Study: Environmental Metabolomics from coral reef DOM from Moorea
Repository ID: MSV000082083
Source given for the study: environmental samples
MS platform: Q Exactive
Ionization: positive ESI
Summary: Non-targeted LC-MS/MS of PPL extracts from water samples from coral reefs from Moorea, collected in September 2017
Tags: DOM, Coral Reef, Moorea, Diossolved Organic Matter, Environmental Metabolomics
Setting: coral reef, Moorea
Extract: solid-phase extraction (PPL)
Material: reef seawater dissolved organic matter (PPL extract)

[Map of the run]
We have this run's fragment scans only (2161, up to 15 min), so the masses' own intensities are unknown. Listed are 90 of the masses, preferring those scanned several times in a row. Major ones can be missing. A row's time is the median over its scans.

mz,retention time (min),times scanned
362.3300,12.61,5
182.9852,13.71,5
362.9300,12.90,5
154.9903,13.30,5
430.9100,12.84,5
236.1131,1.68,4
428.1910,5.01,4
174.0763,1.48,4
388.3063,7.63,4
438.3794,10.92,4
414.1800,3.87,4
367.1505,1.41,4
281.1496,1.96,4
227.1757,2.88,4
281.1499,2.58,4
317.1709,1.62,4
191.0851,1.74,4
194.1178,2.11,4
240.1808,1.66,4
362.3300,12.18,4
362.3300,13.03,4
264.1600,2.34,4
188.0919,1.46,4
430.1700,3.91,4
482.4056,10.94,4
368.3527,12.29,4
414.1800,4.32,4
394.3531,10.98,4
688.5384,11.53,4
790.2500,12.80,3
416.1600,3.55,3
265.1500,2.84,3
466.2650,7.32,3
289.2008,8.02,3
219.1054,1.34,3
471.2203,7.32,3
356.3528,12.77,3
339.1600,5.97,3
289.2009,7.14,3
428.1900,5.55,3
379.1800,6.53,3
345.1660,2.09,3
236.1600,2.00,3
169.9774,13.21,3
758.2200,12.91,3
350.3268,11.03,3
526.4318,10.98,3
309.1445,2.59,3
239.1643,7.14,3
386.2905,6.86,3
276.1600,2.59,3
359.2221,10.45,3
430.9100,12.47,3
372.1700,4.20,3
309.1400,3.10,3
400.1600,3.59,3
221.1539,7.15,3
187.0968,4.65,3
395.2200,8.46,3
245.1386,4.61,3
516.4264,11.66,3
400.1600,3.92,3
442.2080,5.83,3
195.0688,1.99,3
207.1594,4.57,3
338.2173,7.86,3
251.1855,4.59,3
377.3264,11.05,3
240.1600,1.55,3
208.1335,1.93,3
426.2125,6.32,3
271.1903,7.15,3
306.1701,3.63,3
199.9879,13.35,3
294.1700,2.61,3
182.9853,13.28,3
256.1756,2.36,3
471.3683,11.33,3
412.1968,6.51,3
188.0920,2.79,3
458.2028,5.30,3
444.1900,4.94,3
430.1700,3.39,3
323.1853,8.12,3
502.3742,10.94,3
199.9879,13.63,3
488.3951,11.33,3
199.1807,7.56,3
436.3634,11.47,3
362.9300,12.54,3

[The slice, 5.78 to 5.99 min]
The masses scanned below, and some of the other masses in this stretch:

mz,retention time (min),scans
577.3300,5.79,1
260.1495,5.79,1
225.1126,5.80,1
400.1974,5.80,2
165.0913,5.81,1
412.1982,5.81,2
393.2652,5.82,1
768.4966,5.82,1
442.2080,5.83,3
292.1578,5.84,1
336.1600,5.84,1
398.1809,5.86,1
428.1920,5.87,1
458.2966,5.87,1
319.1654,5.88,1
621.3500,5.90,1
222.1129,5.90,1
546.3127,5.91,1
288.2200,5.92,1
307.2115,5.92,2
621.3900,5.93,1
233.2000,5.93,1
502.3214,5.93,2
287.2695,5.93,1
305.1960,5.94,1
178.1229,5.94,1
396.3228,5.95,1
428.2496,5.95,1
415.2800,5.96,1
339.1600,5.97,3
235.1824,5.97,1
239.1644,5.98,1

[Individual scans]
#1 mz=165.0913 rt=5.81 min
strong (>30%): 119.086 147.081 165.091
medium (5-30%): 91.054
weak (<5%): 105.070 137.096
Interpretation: The ion is C10H13O2+.
Assigned peaks:
  91.054 = C7H7+ loss of C3H6O2
  105.070 = C8H9+ loss of C2H4O2
  119.086 = C9H11+ loss of CH2O2
  137.096 = C9H13O+ loss of CO
  147.081 = C10H11O+ loss of H2O
  165.091 = C10H13O2+ precursor

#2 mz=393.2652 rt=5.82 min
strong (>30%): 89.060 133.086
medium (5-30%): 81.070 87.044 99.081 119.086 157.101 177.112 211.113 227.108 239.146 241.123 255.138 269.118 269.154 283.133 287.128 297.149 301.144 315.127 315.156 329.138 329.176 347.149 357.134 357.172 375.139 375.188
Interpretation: Tentative composition C23H37O5+.
Assigned peaks:
  81.070 = C6H9+
  87.044 = C4H7O2+
  99.081 = C6H11O+
  119.086 = C9H11+
  157.101 = C12H13+
  211.113 = C15H15O+

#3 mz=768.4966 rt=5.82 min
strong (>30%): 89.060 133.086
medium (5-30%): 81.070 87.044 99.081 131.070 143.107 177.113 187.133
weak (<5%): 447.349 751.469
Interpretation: C34H74NO17+; most likely C34H70O17 as [M+NH4]+. No structure assigned. Class: Organooxygen compounds.
Structure candidates for C34H70O17 [M+NH4]+, most likely first:
  CCC(CO)(COCCOCCOCCOCCOCCOCCOCCO)COCCOCCOCCOCCOCCOCCOCCO (in silico) (0.07)
  CCC(COCCOCCOCCOCCO)(COCCOCCOCCOCCOCCO)COCCOCCOCCOCCOCCO (in silico) (0.04)
  something else (0.89)
Assigned peaks:
  81.070 = C6H9+
  87.044 = C4H7O2+
  89.060 = C4H9O2+
  99.081 = C6H11O+
  131.070 = C6H11O3+
  133.086 = C6H13O3+
  143.107 = C8H15O2+
  177.113 = C8H17O4+
  187.133 = C10H19O3+
  751.469 = C34H71O17+ loss of NH3

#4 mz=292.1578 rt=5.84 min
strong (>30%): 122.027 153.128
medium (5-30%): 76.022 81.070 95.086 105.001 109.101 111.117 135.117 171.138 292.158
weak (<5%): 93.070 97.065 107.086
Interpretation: Tentative composition C13H26NO4S+.
Assigned peaks:
  76.022 = C2H6NS+
  81.070 = C6H9+
  93.070 = C7H9+
  95.086 = C7H11+ loss of C6H15NO4S
  97.065 = C6H9O+ loss of C7H17NO3S
  105.001 = C3H5O2S+ loss of C10H21NO2
  107.086 = C8H11+
  109.101 = C8H13+ loss of C5H13NO4S
  111.117 = C8H15+ loss of C5H11NO4S
  122.027 = C3H8NO2S+ loss of C10H18O2
  135.117 = C10H15+
  153.128 = C10H17O+ loss of C3H9NO3S
  171.138 = C10H19O2+ loss of C3H7NO2S
  292.158 = C13H26NO4S+ precursor

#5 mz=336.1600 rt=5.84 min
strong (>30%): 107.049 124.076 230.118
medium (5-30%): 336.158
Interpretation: Tentatively 2-[[bis[(2-hydroxyphenyl)methyl]amino]methyl]phenol, Oc1ccccc1CN(Cc1ccccc1O)Cc1ccccc1O or a related isomer (C21H21NO3, [M+H]+).
Structure candidates for C21H21NO3 [M+H]+, most likely first:
  2-[[bis[(2-hydroxyphenyl)methyl]amino]methyl]phenol, Oc1ccccc1CN(Cc1ccccc1O)Cc1ccccc1O (0.29)
  something else (0.71)
Assigned peaks:
  107.049 = C7H7O+
  124.076 = C7H10NO+
  230.118 = C14H16NO2+ loss of C7H6O
  336.158 = C21H22NO3+ precursor

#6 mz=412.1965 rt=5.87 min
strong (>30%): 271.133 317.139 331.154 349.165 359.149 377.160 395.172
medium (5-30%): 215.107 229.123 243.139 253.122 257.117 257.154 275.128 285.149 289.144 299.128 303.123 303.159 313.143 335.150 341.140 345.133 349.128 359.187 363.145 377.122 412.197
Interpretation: C20H30NO8+; most likely C20H26O8 as [M+NH4]+. No structure assigned.
Assigned peaks:
  215.107 = C14H15O2+ loss of C6H15NO6
  229.123 = C15H17O2+ loss of C5H13NO6
  243.139 = C16H19O2+ loss of C4H11NO6
  253.122 = C17H17O2+
  257.154 = C17H21O2+ loss of C3H9NO6
  271.133 = C17H19O3+
  275.128 = C16H19O4+ loss of C4H11NO4
  285.149 = C18H21O3+
  289.144 = C17H21O4+ loss of C3H9NO4
  299.128 = C18H19O4+
  303.123 = C17H19O5+
  303.159 = C18H23O4+ loss of C2H7NO4
  313.143 = C19H21O4+
  317.139 = C18H21O5+
  331.154 = C19H23O5+
  335.150 = C18H23O6+ loss of C2H7NO2
  345.133 = C19H21O6+
  349.128 = C18H21O7+
  349.165 = C19H25O6+ loss of CH5NO2
  359.149 = C20H23O6+ loss of 2 H2O + NH3
  363.145 = C19H23O7+
  377.160 = C20H25O7+ loss of H2O + NH3
  412.197 = C20H30NO8+ precursor

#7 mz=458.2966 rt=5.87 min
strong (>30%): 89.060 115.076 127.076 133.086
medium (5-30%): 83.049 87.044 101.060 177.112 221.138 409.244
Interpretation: C20H44NO10+; most likely C20H40O10 as [M+NH4]+. No structure assigned.
Assigned peaks:
  83.049 = C5H7O+
  87.044 = C4H7O2+
  89.060 = C4H9O2+
  101.060 = C5H9O2+
  115.076 = C6H11O2+
  127.076 = C7H11O2+
  133.086 = C6H13O3+
  177.112 = C8H17O4+
  221.138 = C10H21O5+
  409.244 = C19H37O9+

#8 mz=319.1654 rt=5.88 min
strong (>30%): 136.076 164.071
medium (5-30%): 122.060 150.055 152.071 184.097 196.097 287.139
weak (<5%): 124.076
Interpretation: C17H23N2O4+; most likely C17H22N2O4 as [M+H]+. No structure assigned.
Assigned peaks:
  122.060 = C7H8NO+ loss of C10H15NO3
  124.076 = C7H10NO+ loss of C10H13NO3
  136.076 = C8H10NO+ loss of C9H13NO3
  150.055 = C8H8NO2+ loss of C9H15NO2
  152.071 = C8H10NO2+ loss of C9H13NO2
  164.071 = C9H10NO2+ loss of C8H13NO2
  184.097 = C9H14NO3+ loss of C8H9NO
  196.097 = C10H14NO3+ loss of C7H9NO
  287.139 = C16H19N2O3+ loss of CH4O

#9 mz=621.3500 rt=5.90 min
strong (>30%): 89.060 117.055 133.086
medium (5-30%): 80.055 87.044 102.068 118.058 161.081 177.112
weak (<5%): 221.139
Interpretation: By mass alone: 161.081 C7H13O4+, 133.086 C6H13O3+, 117.055 C5H9O3+, 89.060 C4H9O2+, 87.044 C4H7O2+.

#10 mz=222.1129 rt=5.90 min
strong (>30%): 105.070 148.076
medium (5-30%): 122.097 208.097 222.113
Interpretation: C12H16NO3+; most likely C12H15NO3 as [M+H]+. No structure assigned.
Structure candidates for C12H15NO3 [M+H]+, most likely first:
  methyl 3-oxo-3-(2-phenylethylamino)propanoate, COC(=O)CC(=O)NCCc1ccccc1 (0.18)
  O=C(O)CCC(=O)NCCc1ccccc1 (0.04)
  something else (0.78)
Assigned peaks:
  105.070 = C8H9+ loss of C4H7NO3
  122.097 = C8H12N+ loss of C4H4O3
  148.076 = C9H10NO+ loss of C3H6O2
  208.097 = C11H14NO3+ loss of CH2
  222.113 = C12H16NO3+ precursor

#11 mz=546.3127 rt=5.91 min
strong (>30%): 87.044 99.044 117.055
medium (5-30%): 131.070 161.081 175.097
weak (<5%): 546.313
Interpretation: C23H48NO13+; most likely C23H44O13 as [M+NH4]+. No structure assigned.
Structure candidates for C23H44O13 [M+NH4]+, most likely first:
  COC(=O)CCOCCOCCOCCOCCOCCOCCOCCOCCOCCC(=O)O (0.18)
  COC(=O)CCOCCOCCOCCOCCOCCOCCOCCOCCOCC(=O)OC (0.06)
  something else (0.76)
Assigned peaks:
  87.044 = C4H7O2+
  99.044 = C5H7O2+
  117.055 = C5H9O3+
  131.070 = C6H11O3+
  161.081 = C7H13O4+
  175.097 = C8H15O4+
  546.313 = C23H48NO13+ precursor

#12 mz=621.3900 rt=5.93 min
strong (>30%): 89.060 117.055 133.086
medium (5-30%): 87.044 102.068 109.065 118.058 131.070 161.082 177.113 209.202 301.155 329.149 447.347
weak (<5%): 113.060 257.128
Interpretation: Tentative composition C27H58NO14+. What was isolated is the M+1 isotope of that ion.

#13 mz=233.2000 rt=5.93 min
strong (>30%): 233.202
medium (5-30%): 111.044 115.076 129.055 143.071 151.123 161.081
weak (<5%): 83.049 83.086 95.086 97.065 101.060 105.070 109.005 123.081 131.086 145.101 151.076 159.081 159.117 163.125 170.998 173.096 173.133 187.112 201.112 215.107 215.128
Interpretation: By mass alone: 173.133 C13H17+, 159.117 C12H15+, 151.123 C9H15N2+, 145.101 C11H13+, 131.086 C10H11+, 105.070 C8H9+, 95.086 C7H11+, 83.086 C6H11+.

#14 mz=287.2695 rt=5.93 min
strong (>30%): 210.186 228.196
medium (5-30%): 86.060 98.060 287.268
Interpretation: The ion is C16H35N2O2+.
Assigned peaks:
  86.060 = C4H8NO+
  98.060 = C5H8NO+
  210.186 = C13H24NO+
  228.196 = C13H26NO2+ loss of C3H9N
  287.268 = C16H35N2O2+ precursor

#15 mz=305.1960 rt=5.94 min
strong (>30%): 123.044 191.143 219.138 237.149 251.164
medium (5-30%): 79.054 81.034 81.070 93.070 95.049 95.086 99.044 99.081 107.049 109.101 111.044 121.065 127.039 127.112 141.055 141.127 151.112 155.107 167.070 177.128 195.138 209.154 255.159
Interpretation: C15H29O6+; most likely C15H28O6 as [M+H]+. No structure assigned.
Assigned peaks:
  79.054 = C6H7+
  81.034 = C5H5O+
  81.070 = C6H9+
  93.070 = C7H9+
  95.049 = C6H7O+
  95.086 = C7H11+
  99.044 = C5H7O2+
  99.081 = C6H11O+
  107.049 = C7H7O+
  109.101 = C8H13+ loss of C7H16O6
  111.044 = C6H7O2+
  121.065 = C8H9O+
  123.044 = C7H7O2+
  127.039 = C6H7O3+
  127.112 = C8H15O+ loss of C7H14O5
  141.055 = C7H9O3+
  141.127 = C9H17O+ loss of C6H12O5
  151.112 = C10H15O+
  155.107 = C9H15O2+ loss of C6H14O4
  167.070 = C9H11O3+
  177.128 = C12H17O+
  191.143 = C13H19O+
  195.138 = C12H19O2+
  209.154 = C13H21O2+
  219.138 = C14H19O2+
  237.149 = C14H21O3+
  251.164 = C15H23O3+ loss of 3 H2O
  255.159 = C14H23O4+

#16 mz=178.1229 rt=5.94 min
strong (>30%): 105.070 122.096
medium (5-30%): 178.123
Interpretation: C11H16NO+; most likely C11H15NO as [M+H]+. No structure assigned.
Structure candidates for C11H15NO [M+H]+, most likely first:
  N-Phenethylpropionamide, CCC(=O)NCCc1ccccc1 (0.31)
  something else (0.69)
Assigned peaks:
  105.070 = C8H9+ loss of C3H7NO
  122.096 = C8H12N+ loss of C3H4O
  178.123 = C11H16NO+ precursor

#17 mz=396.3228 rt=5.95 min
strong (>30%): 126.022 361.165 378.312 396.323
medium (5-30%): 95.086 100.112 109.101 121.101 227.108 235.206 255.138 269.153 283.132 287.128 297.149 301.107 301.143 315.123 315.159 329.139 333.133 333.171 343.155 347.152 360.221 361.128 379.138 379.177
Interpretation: The ion is C22H42N3O3+. A better scan would help confirm this. Much of the strong signal is not assigned to this ion.

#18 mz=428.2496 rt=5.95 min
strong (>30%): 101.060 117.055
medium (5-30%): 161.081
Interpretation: C18H38NO10+; most likely C18H34O10 as [M+NH4]+. No structure assigned.
Structure candidates for C18H34O10 [M+NH4]+, most likely first:
  COC(=O)COCCOCCOCCOCCOCCOCCOCC(C)=O (in silico) (0.07)
  CCOC(=O)CCOCCOCCOCCOCCOCCOCC(=O)OC (0.06)
  something else (0.87)
Assigned peaks:
  101.060 = C5H9O2+
  117.055 = C5H9O3+
  161.081 = C7H13O4+

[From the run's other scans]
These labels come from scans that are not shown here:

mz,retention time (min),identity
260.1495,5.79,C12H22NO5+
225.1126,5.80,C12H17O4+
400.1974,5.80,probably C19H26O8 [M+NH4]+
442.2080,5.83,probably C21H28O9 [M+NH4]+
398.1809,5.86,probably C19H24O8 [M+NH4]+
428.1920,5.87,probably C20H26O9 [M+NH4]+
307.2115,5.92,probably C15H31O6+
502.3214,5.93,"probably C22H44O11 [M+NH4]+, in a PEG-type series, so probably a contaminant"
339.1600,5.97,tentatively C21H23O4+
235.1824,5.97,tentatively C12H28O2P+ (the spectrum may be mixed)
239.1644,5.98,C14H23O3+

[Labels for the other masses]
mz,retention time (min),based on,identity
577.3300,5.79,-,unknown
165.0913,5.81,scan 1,C10H13O2+
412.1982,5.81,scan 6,probably C20H26O8 [M+NH4]+
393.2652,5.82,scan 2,tentatively C23H37O5+
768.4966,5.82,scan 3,"probably C34H70O17 [M+NH4]+, in a PEG-type series, so probably a contaminant"
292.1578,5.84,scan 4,tentatively C13H26NO4S+
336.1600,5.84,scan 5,"tentatively 2-[[bis[(2-hydroxyphenyl)methyl]amino]methyl]phenol or an isomer, C21H21NO3 [M+H]+"
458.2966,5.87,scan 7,"probably C20H40O10 [M+NH4]+, in a PEG-type series, so probably a contaminant"
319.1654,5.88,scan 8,probably C17H22N2O4 [M+H]+
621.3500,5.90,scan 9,unknown
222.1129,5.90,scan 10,probably C12H15NO3 [M+H]+
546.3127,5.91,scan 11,"probably C23H44O13 [M+NH4]+, in a PEG-type series, so probably a contaminant"
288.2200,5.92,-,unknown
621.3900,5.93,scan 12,perhaps an isotope peak of C27H58NO14+
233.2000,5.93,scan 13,unknown
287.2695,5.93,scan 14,C16H35N2O2+
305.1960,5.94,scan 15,probably C15H28O6 [M+H]+
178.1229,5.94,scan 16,probably C11H15NO [M+H]+
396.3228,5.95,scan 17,probably C22H42N3O3+ (the spectrum may be mixed)
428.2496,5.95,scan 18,probably C18H34O10 [M+NH4]+
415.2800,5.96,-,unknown